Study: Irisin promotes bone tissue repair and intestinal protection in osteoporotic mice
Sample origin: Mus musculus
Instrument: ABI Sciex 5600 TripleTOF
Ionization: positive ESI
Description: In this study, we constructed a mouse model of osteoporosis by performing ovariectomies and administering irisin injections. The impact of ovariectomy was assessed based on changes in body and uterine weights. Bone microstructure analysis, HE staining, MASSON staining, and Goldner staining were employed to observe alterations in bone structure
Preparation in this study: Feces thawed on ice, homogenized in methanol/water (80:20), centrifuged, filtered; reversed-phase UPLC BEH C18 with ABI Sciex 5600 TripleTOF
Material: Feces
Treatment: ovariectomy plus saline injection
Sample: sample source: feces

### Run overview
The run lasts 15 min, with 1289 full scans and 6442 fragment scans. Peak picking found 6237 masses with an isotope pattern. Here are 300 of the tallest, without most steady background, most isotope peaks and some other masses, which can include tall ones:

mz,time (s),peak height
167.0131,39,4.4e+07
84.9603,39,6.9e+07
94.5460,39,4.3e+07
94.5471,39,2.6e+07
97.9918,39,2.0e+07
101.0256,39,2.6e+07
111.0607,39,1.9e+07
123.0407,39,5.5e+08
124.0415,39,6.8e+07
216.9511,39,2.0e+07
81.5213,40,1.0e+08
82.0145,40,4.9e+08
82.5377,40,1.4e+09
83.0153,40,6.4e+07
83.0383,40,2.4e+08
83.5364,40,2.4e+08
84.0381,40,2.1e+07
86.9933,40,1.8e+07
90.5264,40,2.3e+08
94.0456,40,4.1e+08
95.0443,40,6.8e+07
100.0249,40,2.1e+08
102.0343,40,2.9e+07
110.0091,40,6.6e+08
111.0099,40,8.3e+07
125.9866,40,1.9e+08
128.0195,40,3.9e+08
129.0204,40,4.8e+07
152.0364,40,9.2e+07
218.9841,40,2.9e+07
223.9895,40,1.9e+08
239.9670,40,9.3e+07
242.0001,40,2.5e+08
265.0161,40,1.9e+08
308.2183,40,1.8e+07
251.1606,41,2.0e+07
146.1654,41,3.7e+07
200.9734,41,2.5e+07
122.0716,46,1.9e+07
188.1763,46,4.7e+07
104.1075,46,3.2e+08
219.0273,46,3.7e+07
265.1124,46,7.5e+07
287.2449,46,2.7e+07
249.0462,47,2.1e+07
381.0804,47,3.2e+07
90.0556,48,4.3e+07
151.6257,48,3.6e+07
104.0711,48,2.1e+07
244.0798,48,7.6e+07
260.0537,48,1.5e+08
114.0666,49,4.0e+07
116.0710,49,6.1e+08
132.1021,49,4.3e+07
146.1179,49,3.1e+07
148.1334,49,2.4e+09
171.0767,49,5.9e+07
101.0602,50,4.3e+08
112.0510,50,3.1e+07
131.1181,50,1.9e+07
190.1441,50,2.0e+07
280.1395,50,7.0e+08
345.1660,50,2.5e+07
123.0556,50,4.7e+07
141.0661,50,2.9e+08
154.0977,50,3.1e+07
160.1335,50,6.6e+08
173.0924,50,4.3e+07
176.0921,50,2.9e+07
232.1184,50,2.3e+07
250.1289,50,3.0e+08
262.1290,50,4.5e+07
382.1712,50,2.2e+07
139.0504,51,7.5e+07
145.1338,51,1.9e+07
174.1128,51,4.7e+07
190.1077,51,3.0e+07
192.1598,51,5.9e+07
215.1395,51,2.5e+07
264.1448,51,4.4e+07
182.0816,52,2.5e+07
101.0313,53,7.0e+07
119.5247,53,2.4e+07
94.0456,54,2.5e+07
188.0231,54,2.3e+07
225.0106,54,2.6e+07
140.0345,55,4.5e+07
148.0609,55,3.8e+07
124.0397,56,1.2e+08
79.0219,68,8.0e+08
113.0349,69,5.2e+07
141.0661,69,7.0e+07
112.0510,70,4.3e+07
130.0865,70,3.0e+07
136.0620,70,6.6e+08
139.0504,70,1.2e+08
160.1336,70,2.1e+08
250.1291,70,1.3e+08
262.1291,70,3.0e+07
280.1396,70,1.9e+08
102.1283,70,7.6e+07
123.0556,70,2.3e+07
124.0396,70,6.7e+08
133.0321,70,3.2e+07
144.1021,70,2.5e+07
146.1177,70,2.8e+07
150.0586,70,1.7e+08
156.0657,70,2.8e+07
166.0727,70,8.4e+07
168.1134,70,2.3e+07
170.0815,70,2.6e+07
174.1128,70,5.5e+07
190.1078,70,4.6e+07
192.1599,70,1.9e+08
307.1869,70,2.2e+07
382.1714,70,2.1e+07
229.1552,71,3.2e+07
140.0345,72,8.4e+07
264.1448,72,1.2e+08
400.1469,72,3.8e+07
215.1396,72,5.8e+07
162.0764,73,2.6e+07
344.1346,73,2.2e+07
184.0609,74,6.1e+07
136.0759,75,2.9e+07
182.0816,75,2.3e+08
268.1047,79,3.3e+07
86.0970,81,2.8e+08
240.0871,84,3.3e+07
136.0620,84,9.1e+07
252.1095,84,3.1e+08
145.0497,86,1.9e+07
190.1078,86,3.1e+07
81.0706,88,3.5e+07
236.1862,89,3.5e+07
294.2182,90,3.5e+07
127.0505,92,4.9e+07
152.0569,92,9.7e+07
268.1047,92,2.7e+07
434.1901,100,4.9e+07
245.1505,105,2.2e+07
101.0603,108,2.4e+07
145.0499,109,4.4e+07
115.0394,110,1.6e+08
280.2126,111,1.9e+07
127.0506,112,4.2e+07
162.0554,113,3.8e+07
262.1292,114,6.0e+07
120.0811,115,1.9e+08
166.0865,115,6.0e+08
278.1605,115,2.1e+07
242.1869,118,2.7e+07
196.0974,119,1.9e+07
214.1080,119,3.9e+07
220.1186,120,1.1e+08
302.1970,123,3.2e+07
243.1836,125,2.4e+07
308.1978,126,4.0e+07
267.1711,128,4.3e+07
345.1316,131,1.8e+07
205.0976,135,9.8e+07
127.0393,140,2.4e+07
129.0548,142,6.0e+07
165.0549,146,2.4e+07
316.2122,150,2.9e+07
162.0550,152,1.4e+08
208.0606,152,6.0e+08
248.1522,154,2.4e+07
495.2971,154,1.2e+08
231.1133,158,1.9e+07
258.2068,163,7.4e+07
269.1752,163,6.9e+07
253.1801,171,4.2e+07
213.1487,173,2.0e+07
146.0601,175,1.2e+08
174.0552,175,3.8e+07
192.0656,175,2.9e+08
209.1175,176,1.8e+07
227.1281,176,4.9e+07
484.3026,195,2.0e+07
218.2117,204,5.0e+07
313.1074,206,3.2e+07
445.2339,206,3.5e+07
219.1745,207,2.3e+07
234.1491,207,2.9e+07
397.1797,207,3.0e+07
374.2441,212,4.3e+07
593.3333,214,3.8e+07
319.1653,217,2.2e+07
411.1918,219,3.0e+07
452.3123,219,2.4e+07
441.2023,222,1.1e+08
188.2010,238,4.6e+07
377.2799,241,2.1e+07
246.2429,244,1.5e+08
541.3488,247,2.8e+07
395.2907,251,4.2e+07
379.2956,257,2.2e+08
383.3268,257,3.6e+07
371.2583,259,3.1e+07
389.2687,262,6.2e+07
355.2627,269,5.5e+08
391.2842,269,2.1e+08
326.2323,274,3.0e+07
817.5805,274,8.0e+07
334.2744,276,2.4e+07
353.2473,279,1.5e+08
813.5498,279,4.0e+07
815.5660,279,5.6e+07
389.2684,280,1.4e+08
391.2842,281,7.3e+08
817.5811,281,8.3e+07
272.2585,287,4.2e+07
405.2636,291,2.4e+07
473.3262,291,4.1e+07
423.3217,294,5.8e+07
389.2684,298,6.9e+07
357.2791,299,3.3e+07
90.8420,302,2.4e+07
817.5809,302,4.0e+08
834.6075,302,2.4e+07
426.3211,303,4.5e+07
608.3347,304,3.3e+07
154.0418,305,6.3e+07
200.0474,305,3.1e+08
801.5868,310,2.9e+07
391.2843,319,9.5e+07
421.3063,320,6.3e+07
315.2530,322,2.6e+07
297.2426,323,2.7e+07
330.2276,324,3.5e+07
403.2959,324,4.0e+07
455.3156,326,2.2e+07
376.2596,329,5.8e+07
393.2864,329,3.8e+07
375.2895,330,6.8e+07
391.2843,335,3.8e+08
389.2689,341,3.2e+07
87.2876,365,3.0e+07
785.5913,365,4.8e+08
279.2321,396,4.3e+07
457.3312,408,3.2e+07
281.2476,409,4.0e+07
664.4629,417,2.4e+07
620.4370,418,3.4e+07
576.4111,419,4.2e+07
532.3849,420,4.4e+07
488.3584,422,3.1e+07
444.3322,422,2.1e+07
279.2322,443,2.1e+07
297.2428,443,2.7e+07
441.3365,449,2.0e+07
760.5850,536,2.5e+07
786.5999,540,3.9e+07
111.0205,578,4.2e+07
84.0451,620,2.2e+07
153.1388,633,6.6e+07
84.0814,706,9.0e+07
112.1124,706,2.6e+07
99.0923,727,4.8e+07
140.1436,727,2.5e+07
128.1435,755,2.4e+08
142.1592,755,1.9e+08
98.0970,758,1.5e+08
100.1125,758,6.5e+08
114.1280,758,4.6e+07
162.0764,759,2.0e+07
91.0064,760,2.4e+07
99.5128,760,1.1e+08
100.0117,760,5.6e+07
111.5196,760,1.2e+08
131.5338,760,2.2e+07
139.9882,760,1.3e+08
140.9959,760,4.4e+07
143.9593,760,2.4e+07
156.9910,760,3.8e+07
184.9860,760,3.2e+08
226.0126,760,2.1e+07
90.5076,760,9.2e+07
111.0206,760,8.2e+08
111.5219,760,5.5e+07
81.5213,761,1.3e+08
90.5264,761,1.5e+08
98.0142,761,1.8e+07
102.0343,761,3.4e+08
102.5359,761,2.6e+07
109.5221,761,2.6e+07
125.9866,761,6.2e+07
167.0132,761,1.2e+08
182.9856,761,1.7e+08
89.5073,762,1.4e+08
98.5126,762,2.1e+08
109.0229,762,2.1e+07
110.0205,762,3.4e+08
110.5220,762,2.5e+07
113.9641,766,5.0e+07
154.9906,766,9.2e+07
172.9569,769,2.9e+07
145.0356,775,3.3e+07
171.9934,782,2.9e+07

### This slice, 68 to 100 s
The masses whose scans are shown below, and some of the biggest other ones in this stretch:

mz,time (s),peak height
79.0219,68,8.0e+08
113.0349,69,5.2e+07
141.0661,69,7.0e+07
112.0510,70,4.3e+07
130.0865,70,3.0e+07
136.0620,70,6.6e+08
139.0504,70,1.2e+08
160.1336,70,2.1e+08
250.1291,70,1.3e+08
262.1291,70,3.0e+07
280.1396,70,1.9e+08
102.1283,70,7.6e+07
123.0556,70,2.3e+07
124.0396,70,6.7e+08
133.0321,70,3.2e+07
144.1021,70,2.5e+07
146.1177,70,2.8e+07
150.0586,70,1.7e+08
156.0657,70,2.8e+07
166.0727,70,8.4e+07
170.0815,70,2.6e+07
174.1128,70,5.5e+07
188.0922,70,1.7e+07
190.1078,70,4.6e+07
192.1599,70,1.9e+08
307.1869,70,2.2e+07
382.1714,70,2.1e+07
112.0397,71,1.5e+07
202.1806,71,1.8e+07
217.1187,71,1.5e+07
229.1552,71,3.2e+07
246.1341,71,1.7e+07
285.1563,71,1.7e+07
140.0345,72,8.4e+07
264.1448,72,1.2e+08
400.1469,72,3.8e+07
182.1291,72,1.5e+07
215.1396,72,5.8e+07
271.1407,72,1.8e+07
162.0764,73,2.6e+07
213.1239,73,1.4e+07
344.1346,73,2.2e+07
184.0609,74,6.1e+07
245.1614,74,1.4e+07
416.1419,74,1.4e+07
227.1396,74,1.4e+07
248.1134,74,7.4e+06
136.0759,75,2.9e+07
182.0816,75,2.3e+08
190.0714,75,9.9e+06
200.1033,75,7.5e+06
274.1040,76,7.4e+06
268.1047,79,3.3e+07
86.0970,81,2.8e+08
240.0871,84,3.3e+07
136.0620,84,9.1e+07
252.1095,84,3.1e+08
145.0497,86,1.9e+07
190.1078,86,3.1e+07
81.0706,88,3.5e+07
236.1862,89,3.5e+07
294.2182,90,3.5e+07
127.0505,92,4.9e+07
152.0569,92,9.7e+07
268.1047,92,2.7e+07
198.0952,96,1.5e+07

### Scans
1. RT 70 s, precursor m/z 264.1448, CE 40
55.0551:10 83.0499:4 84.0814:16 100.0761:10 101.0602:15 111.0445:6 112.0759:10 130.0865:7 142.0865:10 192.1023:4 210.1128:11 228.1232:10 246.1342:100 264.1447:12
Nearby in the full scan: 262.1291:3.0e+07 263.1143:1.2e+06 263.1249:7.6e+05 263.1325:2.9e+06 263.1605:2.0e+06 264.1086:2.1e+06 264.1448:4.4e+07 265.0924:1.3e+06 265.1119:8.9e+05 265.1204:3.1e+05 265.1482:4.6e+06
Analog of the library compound (CC(CO)NC(C=O)C(O)C(O)C(O)CO); mass difference +26.0157, +C2H2. Ion C11H22NO6+, neutral C11H21NO6. The formula is firmer than the structure.
Peak formulas, by exact mass: 84.0814 = C5H10N+; 100.0761 = C5H10NO+; 111.0445 = C6H7O2+; 112.0759 = C6H10NO+; 130.0865 = C6H12NO2+; 142.0865 = C7H12NO2+; 192.1023 = C11H14NO2+; 210.1128 = C11H16NO3+; 228.1232 = C11H18NO4+; 246.1342 = C11H20NO5+; 264.1447 = C11H22NO6+ (precursor)

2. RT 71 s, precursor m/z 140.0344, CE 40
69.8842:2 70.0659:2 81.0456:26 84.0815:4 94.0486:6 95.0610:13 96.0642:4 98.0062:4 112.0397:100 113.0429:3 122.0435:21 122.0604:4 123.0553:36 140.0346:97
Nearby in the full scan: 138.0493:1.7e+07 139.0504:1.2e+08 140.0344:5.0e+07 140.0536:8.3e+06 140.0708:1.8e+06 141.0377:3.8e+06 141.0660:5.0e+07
Likely formula C6H5NO3 ([M+H]+, ion C6H6NO3+).
Peak formulas, by exact mass: 112.0397 = C5H6NO2+; 140.0346 = C6H6NO3+ (precursor)
Structure candidates for C6H5NO3 [M+H]+, most likely first: 3-hydroxypicolinic acid, O=C(O)c1ncccc1O (23%); other (77%)

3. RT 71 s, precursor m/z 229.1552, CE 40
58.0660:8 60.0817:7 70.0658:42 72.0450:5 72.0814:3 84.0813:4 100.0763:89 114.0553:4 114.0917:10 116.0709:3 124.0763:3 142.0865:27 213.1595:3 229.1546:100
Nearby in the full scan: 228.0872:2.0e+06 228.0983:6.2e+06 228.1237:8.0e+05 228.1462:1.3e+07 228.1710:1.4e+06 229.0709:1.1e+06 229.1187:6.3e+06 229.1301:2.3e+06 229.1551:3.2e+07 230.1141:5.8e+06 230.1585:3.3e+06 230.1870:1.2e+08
Composition C11H21N2O3+; not identified further.
Peak formulas, by exact mass: 58.0660 = C3H8N+; 60.0817 = C3H10N+; 70.0658 = C4H8N+; 72.0450 = C3H6NO+; 84.0813 = C5H10N+; 100.0763 = C5H10NO+; 114.0553 = C5H8NO2+; 114.0917 = C6H12NO+; 142.0865 = C7H12NO2+; 229.1546 = C11H21N2O3+ (precursor)
Structure candidates, most likely first: Tmap, CC(C(=O)N1CCCC1C(=O)[O-])[N+](C)(C)C as [M]+ (23%); C[N+](C)(C)CCC(=O)N1CCCC1C(=O)O as [M]+ (in silico) (3%); other (74%)

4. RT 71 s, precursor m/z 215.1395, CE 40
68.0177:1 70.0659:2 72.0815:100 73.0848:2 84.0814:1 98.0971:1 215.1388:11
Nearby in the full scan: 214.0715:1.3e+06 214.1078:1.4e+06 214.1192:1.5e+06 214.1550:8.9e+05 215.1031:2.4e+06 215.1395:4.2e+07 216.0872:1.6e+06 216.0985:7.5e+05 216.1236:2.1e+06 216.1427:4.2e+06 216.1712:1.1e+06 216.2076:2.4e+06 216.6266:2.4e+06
Likely formula C10H18N2O3 ([M+H]+, ion C10H19N2O3+). Likely class: Carboxylic acids and derivatives.
Peak formulas, by exact mass: 72.0815 = C4H10N+; 215.1388 = C10H19N2O3+ (precursor)
Structure candidates for C10H18N2O3 [M+H]+, most likely first: CC(C(=O)N1CCCC1C(=O)O)N(C)C (12%); other (88%)

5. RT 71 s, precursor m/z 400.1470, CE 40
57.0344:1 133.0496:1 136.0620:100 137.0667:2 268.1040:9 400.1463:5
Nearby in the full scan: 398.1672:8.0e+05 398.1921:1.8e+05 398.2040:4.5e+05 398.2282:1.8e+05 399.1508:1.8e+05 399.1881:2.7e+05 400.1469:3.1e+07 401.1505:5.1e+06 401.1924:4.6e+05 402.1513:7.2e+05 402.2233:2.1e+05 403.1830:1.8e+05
Tentatively Nc1ncnc2c1ncn2C1OC(COC2OC(CO)C(O)C2O)C(O)C1O or a related isomer (C15H21N5O8, [M+H]+).
Peak formulas, by exact mass: 136.0620 = C5H6N5+; 400.1463 = C15H22N5O8+ (precursor)
Structure candidates for C15H21N5O8 [M+H]+, most likely first: Nc1ncnc2c1ncn2C1OC(COC2OC(CO)C(O)C2O)C(O)C1O (34%); Nc1ncnc2c1ncn2C1OC(CO)C(OC2OC(CO)C(O)C2O)C1O (18%); Nc1ncnc2c1ncn2C1OC(CO)C(O)C1OC1OC(CO)C(O)C1O (11%); Nc1ncnc2c1ncn2C1OC(COC2OCC(O)C(O)C2O)C(O)C1O (4%); OCC1OC(Nc2ncnc3c2ncn3C2OC(CO)C(O)C2O)C(O)C1O (4%); other (29%)

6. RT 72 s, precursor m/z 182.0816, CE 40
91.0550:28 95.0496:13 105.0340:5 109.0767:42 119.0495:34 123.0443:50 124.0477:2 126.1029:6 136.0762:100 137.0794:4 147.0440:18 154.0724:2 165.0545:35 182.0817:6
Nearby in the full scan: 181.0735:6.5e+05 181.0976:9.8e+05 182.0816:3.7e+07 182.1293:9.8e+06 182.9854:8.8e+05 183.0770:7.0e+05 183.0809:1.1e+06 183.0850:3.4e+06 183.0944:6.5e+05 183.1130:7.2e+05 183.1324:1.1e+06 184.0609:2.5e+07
[M+H]+, C9H11NO3, NC(Cc1ccc(O)cc1)C(=O)O, Tyrosine [level 2].
Peak formulas, by exact mass: 91.0550 = C7H7+; 95.0496 = C6H7O+; 119.0495 = C8H7O+; 123.0443 = C7H7O2+; 136.0762 = C8H10NO+; 147.0440 = C9H7O2+; 165.0545 = C9H9O3+; 182.0817 = C9H12NO3+ (precursor)

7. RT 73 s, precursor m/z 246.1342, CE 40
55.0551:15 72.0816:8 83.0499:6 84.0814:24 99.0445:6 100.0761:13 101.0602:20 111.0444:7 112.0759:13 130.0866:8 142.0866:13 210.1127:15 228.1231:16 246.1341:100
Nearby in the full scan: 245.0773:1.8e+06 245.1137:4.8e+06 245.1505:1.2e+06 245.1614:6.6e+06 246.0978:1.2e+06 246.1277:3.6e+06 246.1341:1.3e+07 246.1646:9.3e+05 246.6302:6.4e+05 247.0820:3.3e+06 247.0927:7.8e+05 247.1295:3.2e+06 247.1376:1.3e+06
Comes out with scan 1, which has this ion among its fragments, so it may be a piece broken off in the ion source. Without that clue: Composition C11H20NO5+; not identified further.
Peak formulas, by exact mass: 55.0551 = C4H7+; 72.0816 = C4H10N+; 83.0499 = C5H7O+; 84.0814 = C5H10N+; 99.0445 = C5H7O2+; 100.0761 = C5H10NO+; 101.0602 = C5H9O2+; 111.0444 = C6H7O2+; 112.0759 = C6H10NO+; 130.0866 = C6H12NO2+; 142.0866 = C7H12NO2+; 210.1127 = C11H16NO3+; 228.1231 = C11H18NO4+; 246.1341 = C11H20NO5+ (precursor)

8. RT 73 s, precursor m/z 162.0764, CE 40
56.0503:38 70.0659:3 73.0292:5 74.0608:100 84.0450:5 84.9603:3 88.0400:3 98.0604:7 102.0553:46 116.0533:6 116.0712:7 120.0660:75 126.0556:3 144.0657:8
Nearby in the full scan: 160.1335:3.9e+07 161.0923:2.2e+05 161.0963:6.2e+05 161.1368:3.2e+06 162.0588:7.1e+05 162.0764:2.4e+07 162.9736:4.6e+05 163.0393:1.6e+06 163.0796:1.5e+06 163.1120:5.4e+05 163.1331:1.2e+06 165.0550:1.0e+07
Likely formula C6H11NO4 ([M+H]+, ion C6H12NO4+).
Peak formulas, by exact mass: 56.0503 = C3H6N+; 73.0292 = C3H5O2+; 74.0608 = C3H8NO+; 84.0450 = C4H6NO+; 98.0604 = C5H8NO+; 102.0553 = C4H8NO2+; 116.0712 = C5H10NO2+; 120.0660 = C4H10NO3+; 144.0657 = C6H10NO3+
Structure candidates for C6H11NO4 [M+H]+, most likely first: N-acetyl-threonine, CC(=O)NC(C(=O)O)C(C)O (16%); other (84%)

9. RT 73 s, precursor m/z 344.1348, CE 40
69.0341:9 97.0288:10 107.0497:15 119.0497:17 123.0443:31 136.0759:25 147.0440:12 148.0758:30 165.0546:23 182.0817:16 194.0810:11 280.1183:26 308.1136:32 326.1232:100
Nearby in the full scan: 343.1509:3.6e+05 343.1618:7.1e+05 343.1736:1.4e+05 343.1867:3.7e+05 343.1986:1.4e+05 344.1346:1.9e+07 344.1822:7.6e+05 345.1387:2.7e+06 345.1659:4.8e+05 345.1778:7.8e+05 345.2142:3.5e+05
Likely formula C15H21NO8 ([M+H]+, ion C15H22NO8+).
Peak formulas, by exact mass: 69.0341 = C4H5O+; 97.0288 = C5H5O2+; 107.0497 = C7H7O+; 119.0497 = C8H7O+; 123.0443 = C7H7O2+; 136.0759 = C8H10NO+; 147.0440 = C9H7O2+; 148.0758 = C9H10NO+; 165.0546 = C9H9O3+; 182.0817 = C9H12NO3+; 194.0810 = C10H12NO3+; 280.1183 = C14H18NO5+; 308.1136 = C15H18NO6+; 326.1232 = C15H20NO7+
Structure candidates for C15H21NO8 [M+H]+, most likely first: N-(1-deoxy-fructopyranos-1-yl)-tyrosine betaine, O=C(O)C(Cc1ccc(O)cc1)NCC1(O)OCC(O)C(O)C1O (18%); N-Fructosyl tyrosine, O=C(O)C(Cc1ccc(O)cc1)NCC1(O)OC(CO)C(O)C1O (17%); O=C(O)C(Cc1ccc(O)cc1)NCC(=O)C(O)C(O)C(O)CO (3%); other (62%)

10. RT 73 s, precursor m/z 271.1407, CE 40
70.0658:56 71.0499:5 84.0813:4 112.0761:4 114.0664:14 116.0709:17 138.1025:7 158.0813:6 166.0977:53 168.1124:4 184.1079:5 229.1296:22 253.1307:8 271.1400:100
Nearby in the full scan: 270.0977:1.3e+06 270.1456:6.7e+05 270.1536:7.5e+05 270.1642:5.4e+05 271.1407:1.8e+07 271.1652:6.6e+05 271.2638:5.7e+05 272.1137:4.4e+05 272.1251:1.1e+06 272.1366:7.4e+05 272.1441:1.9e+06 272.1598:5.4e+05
Likely formula C11H18N4O4 ([M+H]+, ion C11H19N4O4+). Likely class: Carboxylic acids and derivatives.
Peak formulas, by exact mass: 70.0658 = C4H8N+; 71.0499 = C4H7O+; 84.0813 = C5H10N+; 112.0761 = C6H10NO+; 114.0664 = C4H8N3O+; 116.0709 = C5H10NO2+; 138.1025 = C7H12N3+; 158.0813 = C7H12NO3+; 166.0977 = C8H12N3O+; 184.1079 = C8H14N3O2+; 229.1296 = C9H17N4O3+; 253.1307 = C11H17N4O3+; 271.1400 = C11H19N4O4+ (precursor)
Structure candidates for C11H18N4O4 [M+H]+, most likely first: CC(=O)NC(CCCN=C1NC(=O)C(C)N1)C(=O)O (in silico) (20%); other (80%)

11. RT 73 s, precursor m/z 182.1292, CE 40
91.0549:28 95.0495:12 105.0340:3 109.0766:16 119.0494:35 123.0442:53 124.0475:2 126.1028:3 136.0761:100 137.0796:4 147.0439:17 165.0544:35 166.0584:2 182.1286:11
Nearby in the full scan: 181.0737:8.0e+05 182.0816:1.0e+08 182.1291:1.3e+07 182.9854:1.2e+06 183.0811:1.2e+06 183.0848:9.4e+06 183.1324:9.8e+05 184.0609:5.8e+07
Composition C9H16N3O+; not identified further.
Peak formulas, by exact mass: 91.0549 = C7H7+; 95.0495 = C6H7O+; 109.0766 = C6H9N2+; 136.0761 = C8H10NO+; 182.1286 = C9H16N3O+ (precursor)

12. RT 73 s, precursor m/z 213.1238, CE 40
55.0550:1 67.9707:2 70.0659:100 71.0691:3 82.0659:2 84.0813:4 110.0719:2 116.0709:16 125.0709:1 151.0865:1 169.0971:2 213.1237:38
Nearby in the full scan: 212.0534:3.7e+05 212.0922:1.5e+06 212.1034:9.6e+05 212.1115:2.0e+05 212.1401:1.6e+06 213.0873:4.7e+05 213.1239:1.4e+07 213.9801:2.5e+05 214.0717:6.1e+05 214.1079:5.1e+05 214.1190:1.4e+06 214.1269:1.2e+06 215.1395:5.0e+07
Likely Pro-Pro, O=C(O)C1CCCN1C(=O)C1CCCN1 or a close isomer (C10H16N2O3, [M+H]+).
Peak formulas, by exact mass: 70.0659 = C4H8N+; 116.0709 = C5H10NO2+; 213.1237 = C10H17N2O3+ (precursor)

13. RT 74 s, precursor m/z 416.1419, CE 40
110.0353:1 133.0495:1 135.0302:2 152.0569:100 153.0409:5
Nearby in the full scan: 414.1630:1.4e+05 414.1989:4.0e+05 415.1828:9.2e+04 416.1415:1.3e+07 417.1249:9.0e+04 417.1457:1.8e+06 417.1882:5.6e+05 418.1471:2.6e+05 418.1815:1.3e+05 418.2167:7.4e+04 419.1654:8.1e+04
Likely formula C15H21N5O9 ([M+H]+, ion C15H22N5O9+).

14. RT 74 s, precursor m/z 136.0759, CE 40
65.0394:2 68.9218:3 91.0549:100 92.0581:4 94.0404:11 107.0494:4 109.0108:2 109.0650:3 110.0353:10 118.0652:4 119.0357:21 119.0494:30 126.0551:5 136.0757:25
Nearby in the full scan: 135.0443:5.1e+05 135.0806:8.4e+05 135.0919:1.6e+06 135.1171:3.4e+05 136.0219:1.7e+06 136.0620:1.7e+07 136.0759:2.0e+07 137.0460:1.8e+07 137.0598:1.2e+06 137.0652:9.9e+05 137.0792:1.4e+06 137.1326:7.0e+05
Appears at about the same time as scan 6, which has this ion among its fragments, so it may be a piece broken off in the ion source. From this scan alone: Composition C8H10NO+; not identified further. Possibly formed in the source.
Peak formulas, by exact mass: 91.0549 = C7H7+; 119.0494 = C8H7O+; 136.0757 = C8H10NO+ (precursor)

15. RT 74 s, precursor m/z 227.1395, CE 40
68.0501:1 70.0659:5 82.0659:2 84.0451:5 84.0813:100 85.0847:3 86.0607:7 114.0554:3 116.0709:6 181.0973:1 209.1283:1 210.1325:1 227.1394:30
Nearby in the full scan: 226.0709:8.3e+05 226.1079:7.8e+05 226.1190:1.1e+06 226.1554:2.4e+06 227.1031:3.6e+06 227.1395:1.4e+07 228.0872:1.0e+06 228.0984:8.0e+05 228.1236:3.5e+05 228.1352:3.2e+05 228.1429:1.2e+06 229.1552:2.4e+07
Likely formula C11H18N2O3 ([M+H]+, ion C11H19N2O3+). Likely class: Carboxylic acids and derivatives.
Peak formulas, by exact mass: 70.0659 = C4H8N+; 84.0451 = C4H6NO+; 84.0813 = C5H10N+; 86.0607 = C4H8NO+; 116.0709 = C5H10NO2+; 227.1394 = C11H19N2O3+ (precursor)
Structure candidates for C11H18N2O3 [M+H]+, most likely first: 1-(piperidine-2-carbonyl)pyrrolidine-2-carboxylic acid, O=C(O)C1CCCN1C(=O)C1CCCCN1 (45%); CC1CCNC1C(=O)N1CCCC1C(=O)O (4%); other (51%)

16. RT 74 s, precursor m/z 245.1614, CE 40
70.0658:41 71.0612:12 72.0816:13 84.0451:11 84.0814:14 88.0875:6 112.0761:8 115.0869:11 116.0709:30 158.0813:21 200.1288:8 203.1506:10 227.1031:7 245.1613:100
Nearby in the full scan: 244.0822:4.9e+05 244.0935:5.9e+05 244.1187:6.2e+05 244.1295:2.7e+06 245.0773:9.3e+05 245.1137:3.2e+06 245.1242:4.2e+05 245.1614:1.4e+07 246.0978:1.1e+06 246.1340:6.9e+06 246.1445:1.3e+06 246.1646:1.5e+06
Likely formula C10H20N4O3 ([M+H]+, ion C10H21N4O3+).
Peak formulas, by exact mass: 70.0658 = C4H8N+; 71.0612 = C3H7N2+; 72.0816 = C4H10N+; 84.0451 = C4H6NO+; 84.0814 = C5H10N+; 88.0875 = C3H10N3+; 112.0761 = C6H10NO+; 115.0869 = C5H11N2O+; 116.0709 = C5H10NO2+; 158.0813 = C7H12NO3+; 203.1506 = C8H19N4O2+; 245.1613 = C10H21N4O3+ (precursor)
Structure candidates for C10H20N4O3 [M+H]+, most likely first: CN=C(NC)NCCCC(NC(C)=O)C(=O)O (in silico) (21%); other (79%)

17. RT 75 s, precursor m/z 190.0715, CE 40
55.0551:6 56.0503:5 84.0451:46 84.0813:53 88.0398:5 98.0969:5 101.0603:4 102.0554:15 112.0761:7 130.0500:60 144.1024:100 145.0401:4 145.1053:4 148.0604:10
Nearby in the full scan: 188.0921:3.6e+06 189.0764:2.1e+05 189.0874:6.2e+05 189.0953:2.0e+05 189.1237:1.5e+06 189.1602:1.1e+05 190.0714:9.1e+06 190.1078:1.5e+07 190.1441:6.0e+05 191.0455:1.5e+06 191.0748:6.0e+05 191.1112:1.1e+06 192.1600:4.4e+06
[M+H]+ of C7H11NO5; best candidate, uncertain: N-acetyl-dl-glutamic acid, CC(=O)NC(CCC(=O)O)C(=O)O. The spectrum may be mixed.
Peak formulas, by exact mass: 55.0551 = C4H7+; 56.0503 = C3H6N+; 84.0451 = C4H6NO+; 84.0813 = C5H10N+; 88.0398 = C3H6NO2+; 101.0603 = C5H9O2+; 102.0554 = C4H8NO2+; 112.0761 = C6H10NO+; 130.0500 = C5H8NO3+; 148.0604 = C5H10NO4+
Structure candidates for C7H11NO5 [M+H]+, most likely first: N-acetyl-dl-glutamic acid, CC(=O)NC(CCC(=O)O)C(=O)O (55%); other (45%)

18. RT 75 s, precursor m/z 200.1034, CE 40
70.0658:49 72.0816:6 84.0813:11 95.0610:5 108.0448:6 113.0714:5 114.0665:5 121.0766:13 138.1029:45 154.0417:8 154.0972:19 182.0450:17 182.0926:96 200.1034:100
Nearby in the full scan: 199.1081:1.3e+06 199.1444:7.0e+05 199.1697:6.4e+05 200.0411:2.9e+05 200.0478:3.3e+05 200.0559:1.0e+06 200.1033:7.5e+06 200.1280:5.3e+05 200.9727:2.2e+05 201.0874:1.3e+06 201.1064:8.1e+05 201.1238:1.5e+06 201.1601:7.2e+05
Likely formula C8H13N3O3 ([M+H]+, ion C8H14N3O3+).
Peak formulas, by exact mass: 70.0658 = C4H8N+; 72.0816 = C4H10N+; 84.0813 = C5H10N+; 95.0610 = C5H7N2+; 108.0448 = C6H6NO+; 113.0714 = C5H9N2O+; 114.0665 = C4H8N3O+; 121.0766 = C7H9N2+; 138.1029 = C7H12N3+; 154.0972 = C7H12N3O+; 182.0926 = C8H12N3O2+; 200.1034 = C8H14N3O3+ (precursor)

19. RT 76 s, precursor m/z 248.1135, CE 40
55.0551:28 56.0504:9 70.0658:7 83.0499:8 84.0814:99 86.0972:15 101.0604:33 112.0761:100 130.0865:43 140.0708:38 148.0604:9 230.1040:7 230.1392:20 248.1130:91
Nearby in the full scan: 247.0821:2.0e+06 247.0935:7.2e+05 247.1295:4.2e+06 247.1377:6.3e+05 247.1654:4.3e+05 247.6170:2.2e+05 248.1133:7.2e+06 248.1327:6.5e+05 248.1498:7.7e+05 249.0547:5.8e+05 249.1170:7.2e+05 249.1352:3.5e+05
Ion formula probably C10H18NO6+.
Peak formulas, by exact mass: 55.0551 = C4H7+; 56.0504 = C3H6N+; 70.0658 = C4H8N+; 83.0499 = C5H7O+; 84.0814 = C5H10N+; 86.0972 = C5H12N+; 101.0604 = C5H9O2+; 112.0761 = C6H10NO+; 130.0865 = C6H12NO2+; 140.0708 = C7H10NO2+; 148.0604 = C5H10NO4+; 230.1040 = C10H16NO5+; 248.1130 = C10H18NO6+ (precursor)

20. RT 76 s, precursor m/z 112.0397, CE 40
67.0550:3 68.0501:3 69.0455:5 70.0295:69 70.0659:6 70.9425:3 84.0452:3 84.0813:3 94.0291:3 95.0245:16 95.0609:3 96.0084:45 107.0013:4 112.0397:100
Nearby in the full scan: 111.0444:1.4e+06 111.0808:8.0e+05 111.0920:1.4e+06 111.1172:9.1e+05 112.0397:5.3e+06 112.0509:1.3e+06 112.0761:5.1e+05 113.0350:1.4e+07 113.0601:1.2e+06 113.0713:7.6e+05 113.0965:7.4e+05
Elutes with scan 2, which has this ion among its fragments, so it may be a piece formed before the scan. Without that clue: Likely formula C5H5NO2 ([M+H]+, ion C5H6NO2+).
Peak formulas, by exact mass: 68.0501 = C4H6N+; 70.0295 = C3H4NO+; 94.0291 = C5H4NO+; 96.0084 = C4H2NO2+; 112.0397 = C5H6NO2+ (precursor)

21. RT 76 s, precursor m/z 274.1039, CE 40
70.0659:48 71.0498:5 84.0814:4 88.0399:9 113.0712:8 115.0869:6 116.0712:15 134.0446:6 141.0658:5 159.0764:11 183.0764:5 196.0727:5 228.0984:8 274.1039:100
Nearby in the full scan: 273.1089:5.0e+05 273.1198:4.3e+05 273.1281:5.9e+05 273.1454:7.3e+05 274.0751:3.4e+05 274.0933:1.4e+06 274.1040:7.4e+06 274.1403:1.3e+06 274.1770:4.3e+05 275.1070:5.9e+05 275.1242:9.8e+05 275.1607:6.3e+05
Ion formula probably C10H16N3O6+.
Peak formulas, by exact mass: 70.0659 = C4H8N+; 71.0498 = C4H7O+; 84.0814 = C5H10N+; 88.0399 = C3H6NO2+; 113.0712 = C5H9N2O+; 115.0869 = C5H11N2O+; 116.0712 = C5H10NO2+; 134.0446 = C4H8NO4+; 141.0658 = C6H9N2O2+; 159.0764 = C6H11N2O3+; 183.0764 = C8H11N2O3+; 196.0727 = C8H10N3O3+; 228.0984 = C9H14N3O4+; 274.1039 = C10H16N3O6+ (precursor)

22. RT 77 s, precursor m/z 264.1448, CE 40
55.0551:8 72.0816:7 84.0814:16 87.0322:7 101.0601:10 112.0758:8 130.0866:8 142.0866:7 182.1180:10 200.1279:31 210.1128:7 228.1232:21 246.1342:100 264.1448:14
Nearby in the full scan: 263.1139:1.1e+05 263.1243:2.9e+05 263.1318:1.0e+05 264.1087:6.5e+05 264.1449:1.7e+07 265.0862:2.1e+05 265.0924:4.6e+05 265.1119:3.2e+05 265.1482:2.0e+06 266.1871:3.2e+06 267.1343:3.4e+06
Likely formula C11H21NO6 ([M+H]+, ion C11H22NO6+).
Peak formulas, by exact mass: 55.0551 = C4H7+; 72.0816 = C4H10N+; 84.0814 = C5H10N+; 101.0601 = C5H9O2+; 112.0758 = C6H10NO+; 130.0866 = C6H12NO2+; 142.0866 = C7H12NO2+; 182.1180 = C10H16NO2+; 210.1128 = C11H16NO3+; 228.1232 = C11H18NO4+; 246.1342 = C11H20NO5+; 264.1448 = C11H22NO6+ (precursor)

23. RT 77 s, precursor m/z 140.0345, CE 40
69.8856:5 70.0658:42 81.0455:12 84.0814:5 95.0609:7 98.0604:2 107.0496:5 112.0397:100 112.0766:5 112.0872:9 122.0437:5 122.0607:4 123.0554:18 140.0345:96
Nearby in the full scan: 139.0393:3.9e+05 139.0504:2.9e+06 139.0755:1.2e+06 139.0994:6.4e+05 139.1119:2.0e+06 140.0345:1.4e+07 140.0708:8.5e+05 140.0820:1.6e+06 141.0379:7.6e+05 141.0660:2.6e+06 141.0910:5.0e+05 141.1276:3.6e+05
Likely formula C6H5NO3 ([M+H]+, ion C6H6NO3+).
Peak formulas, by exact mass: 112.0397 = C5H6NO2+; 140.0345 = C6H6NO3+ (precursor)

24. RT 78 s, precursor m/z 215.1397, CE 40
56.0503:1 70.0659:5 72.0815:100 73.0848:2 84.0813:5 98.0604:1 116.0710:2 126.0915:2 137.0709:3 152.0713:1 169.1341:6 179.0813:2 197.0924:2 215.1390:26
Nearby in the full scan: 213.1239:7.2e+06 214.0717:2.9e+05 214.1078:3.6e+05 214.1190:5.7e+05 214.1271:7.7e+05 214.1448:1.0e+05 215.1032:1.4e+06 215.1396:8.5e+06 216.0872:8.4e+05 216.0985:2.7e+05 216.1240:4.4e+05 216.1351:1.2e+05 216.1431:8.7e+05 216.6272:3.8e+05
Likely formula C10H18N2O3 ([M+H]+, ion C10H19N2O3+).
Peak formulas, by exact mass: 70.0659 = C4H8N+; 72.0815 = C4H10N+; 84.0813 = C5H10N+; 169.1341 = C9H17N2O+; 215.1390 = C10H19N2O3+ (precursor)
Structure candidates for C10H18N2O3 [M+H]+, most likely first: 1-[2-(propylamino)acetyl]pyrrolidine-2-carboxylic acid, CCCNCC(=O)N1CCCC1C(=O)O (6%); Valylproline, CC(C)C(N)C(=O)N1CCCC1C(=O)O (5%); 1-[2-(propan-2-ylamino)acetyl]pyrrolidine-2-carboxylic acid, CC(C)NCC(=O)N1CCCC1C(=O)O (4%); other (85%)

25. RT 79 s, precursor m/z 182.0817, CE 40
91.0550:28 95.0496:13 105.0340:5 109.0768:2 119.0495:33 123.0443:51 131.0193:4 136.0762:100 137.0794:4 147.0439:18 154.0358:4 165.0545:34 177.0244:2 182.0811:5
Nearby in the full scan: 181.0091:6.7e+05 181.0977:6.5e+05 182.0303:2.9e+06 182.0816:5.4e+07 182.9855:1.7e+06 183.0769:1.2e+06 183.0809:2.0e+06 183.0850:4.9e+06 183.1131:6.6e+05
Composition C9H12NO3+; not identified further.
Peak formulas, by exact mass: 91.0550 = C7H7+; 95.0496 = C6H7O+; 105.0340 = C7H5O+; 119.0495 = C8H7O+; 123.0443 = C7H7O2+; 136.0762 = C8H10NO+; 147.0439 = C9H7O2+; 165.0545 = C9H9O3+; 182.0811 = C9H12NO3+ (precursor)

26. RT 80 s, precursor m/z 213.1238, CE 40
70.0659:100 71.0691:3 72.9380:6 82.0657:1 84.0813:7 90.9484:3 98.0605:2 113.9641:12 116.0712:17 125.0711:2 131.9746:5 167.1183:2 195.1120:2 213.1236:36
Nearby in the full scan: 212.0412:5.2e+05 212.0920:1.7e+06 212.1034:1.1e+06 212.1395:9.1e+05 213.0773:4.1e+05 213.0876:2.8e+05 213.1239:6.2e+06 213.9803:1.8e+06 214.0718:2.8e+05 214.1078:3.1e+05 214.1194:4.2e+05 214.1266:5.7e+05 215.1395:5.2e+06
Composition C10H17N2O3+; not identified further.
Peak formulas, by exact mass: 70.0659 = C4H8N+; 84.0813 = C5H10N+; 116.0712 = C5H10NO2+; 213.1236 = C10H17N2O3+ (precursor)

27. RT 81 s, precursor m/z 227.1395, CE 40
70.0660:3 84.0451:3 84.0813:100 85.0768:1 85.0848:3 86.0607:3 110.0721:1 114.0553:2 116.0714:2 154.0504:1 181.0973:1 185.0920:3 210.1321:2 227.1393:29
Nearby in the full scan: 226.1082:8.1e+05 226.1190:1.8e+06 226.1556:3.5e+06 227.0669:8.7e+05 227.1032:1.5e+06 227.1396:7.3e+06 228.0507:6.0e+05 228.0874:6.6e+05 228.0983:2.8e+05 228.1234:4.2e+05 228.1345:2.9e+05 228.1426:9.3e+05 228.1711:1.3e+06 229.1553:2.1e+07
Likely formula C11H18N2O3 ([M+H]+, ion C11H19N2O3+).
Peak formulas, by exact mass: 84.0813 = C5H10N+; 227.1393 = C11H19N2O3+ (precursor)
Structure candidates for C11H18N2O3 [M+H]+, most likely first: 1-(piperidine-2-carbonyl)pyrrolidine-2-carboxylic acid, O=C(O)C1CCCN1C(=O)C1CCCCN1 (45%); CC1CCNC1C(=O)N1CCCC1C(=O)O (4%); other (51%)

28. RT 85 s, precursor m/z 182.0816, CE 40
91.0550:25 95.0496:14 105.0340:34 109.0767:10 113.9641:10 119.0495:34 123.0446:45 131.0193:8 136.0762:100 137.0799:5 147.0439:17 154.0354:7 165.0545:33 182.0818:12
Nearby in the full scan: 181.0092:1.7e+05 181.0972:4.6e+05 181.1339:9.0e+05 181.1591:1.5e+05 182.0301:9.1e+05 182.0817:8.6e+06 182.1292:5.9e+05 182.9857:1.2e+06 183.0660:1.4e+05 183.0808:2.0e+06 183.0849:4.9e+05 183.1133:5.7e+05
Composition C9H12NO3+; not identified further.
Peak formulas, by exact mass: 91.0550 = C7H7+; 95.0496 = C6H7O+; 105.0340 = C7H5O+; 119.0495 = C8H7O+; 123.0446 = C7H7O2+; 136.0762 = C8H10NO+; 147.0439 = C9H7O2+; 165.0545 = C9H9O3+; 182.0818 = C9H12NO3+ (precursor)

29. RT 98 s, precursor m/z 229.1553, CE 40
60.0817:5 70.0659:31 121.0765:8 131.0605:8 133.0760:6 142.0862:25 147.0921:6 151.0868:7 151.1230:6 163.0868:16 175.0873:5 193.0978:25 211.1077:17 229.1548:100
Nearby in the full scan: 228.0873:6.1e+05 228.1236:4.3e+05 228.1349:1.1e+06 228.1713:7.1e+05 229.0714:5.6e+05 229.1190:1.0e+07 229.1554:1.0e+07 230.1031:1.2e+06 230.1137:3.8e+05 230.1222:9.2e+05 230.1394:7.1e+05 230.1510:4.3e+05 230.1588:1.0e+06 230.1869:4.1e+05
Composition C11H21N2O3+; not identified further.
Peak formulas, by exact mass: 60.0817 = C3H10N+; 70.0659 = C4H8N+; 121.0765 = C7H9N2+; 131.0605 = C8H7N2+; 133.0760 = C8H9N2+; 142.0862 = C7H12NO2+; 147.0921 = C9H11N2+; 151.0868 = C8H11N2O+; 151.1230 = C9H15N2+; 163.0868 = C9H11N2O+; 229.1548 = C11H21N2O3+ (precursor)

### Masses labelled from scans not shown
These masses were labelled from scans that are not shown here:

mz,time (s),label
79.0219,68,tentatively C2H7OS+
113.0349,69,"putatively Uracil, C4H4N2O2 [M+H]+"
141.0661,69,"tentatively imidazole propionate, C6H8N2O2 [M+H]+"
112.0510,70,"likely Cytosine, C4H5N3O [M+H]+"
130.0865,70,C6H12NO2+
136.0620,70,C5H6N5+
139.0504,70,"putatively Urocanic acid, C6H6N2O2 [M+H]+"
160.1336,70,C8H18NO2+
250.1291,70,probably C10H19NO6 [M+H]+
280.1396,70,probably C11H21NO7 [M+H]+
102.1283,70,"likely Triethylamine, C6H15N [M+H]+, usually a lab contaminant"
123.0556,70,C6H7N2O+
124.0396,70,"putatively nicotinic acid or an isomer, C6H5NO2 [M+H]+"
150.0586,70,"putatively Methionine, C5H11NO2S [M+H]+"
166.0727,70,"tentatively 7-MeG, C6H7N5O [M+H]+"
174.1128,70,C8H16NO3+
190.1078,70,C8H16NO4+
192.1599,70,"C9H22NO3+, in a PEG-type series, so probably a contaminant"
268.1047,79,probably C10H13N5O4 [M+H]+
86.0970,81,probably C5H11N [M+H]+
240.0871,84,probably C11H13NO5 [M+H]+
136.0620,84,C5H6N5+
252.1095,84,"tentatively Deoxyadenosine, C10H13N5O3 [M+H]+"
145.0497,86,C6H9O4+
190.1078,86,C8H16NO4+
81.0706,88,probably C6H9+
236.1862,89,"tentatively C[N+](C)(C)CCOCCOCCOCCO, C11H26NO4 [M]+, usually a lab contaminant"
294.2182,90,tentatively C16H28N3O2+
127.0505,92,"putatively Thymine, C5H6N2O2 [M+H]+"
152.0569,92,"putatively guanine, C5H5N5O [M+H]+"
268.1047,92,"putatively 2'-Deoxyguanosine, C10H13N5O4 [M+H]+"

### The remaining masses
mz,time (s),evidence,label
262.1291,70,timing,probably [M+H-H2O]+ of the molecule that gives 280.1396 (C11H21NO7)
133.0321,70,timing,probably [M+H-NH3]+ of the molecule that gives 150.0586 (putatively Methionine)
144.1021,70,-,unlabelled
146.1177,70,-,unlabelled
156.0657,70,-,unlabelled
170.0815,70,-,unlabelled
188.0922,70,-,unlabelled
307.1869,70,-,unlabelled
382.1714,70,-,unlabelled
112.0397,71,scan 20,probably C5H5NO2 [M+H]+
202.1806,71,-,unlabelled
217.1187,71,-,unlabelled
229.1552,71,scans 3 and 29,C11H21N2O3+
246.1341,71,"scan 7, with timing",probably [M+H-H2O]+ of the molecule that gives 264.1448 (C11H21NO6)
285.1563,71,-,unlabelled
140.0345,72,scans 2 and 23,probably C6H5NO3 [M+H]+
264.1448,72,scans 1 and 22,probably C11H21NO6 [M+H]+
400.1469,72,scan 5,"tentatively Nc1ncnc2c1ncn2C1OC(COC2OC(CO)C(O)C2O)C(O)C1O or an isomer, C15H21N5O8 [M+H]+"
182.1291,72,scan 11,C9H16N3O+
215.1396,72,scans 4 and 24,probably C10H18N2O3 [M+H]+
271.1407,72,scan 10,probably C11H18N4O4 [M+H]+
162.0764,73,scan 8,probably C6H11NO4 [M+H]+
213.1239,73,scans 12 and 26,"likely Pro-Pro or an isomer, C10H16N2O3 [M+H]+"
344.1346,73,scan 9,probably C15H21NO8 [M+H]+
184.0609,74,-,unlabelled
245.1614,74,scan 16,probably C10H20N4O3 [M+H]+
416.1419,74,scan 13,probably C15H21N5O9 [M+H]+
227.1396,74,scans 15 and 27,probably C11H18N2O3 [M+H]+
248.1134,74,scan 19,tentatively C10H18NO6+
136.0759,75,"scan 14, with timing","C8H10NO+, probably an in-source fragment of the molecule that gives 182.0816 (putatively Tyrosine)"
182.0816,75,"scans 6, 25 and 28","putatively Tyrosine, C9H11NO3 [M+H]+"
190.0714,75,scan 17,"tentatively N-acetyl-dl-glutamic acid, C7H11NO5 [M+H]+ (the spectrum may be mixed)"
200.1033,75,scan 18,probably C8H13N3O3 [M+H]+
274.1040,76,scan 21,tentatively C10H16N3O6+
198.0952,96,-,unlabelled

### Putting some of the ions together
- At 70 s, 2 masses probably come from one molecule, C11H21NO7: 280.1396 [M+H]+ and 262.1291 [M+H-H2O]+.
- At 70 s, 2 masses probably come from one molecule, putatively Methionine (C5H11NO2S): 150.0586 [M+H]+ and 133.0321 [M+H-NH3]+.
- At 72 s, 2 masses probably come from one molecule, C11H21NO6: 264.1448 [M+H]+ and 246.1341 [M+H-H2O]+.
- At 75 s, 2 masses probably come from one molecule, putatively Tyrosine (C9H11NO3): 182.0816 [M+H]+ and 136.0759 fragment.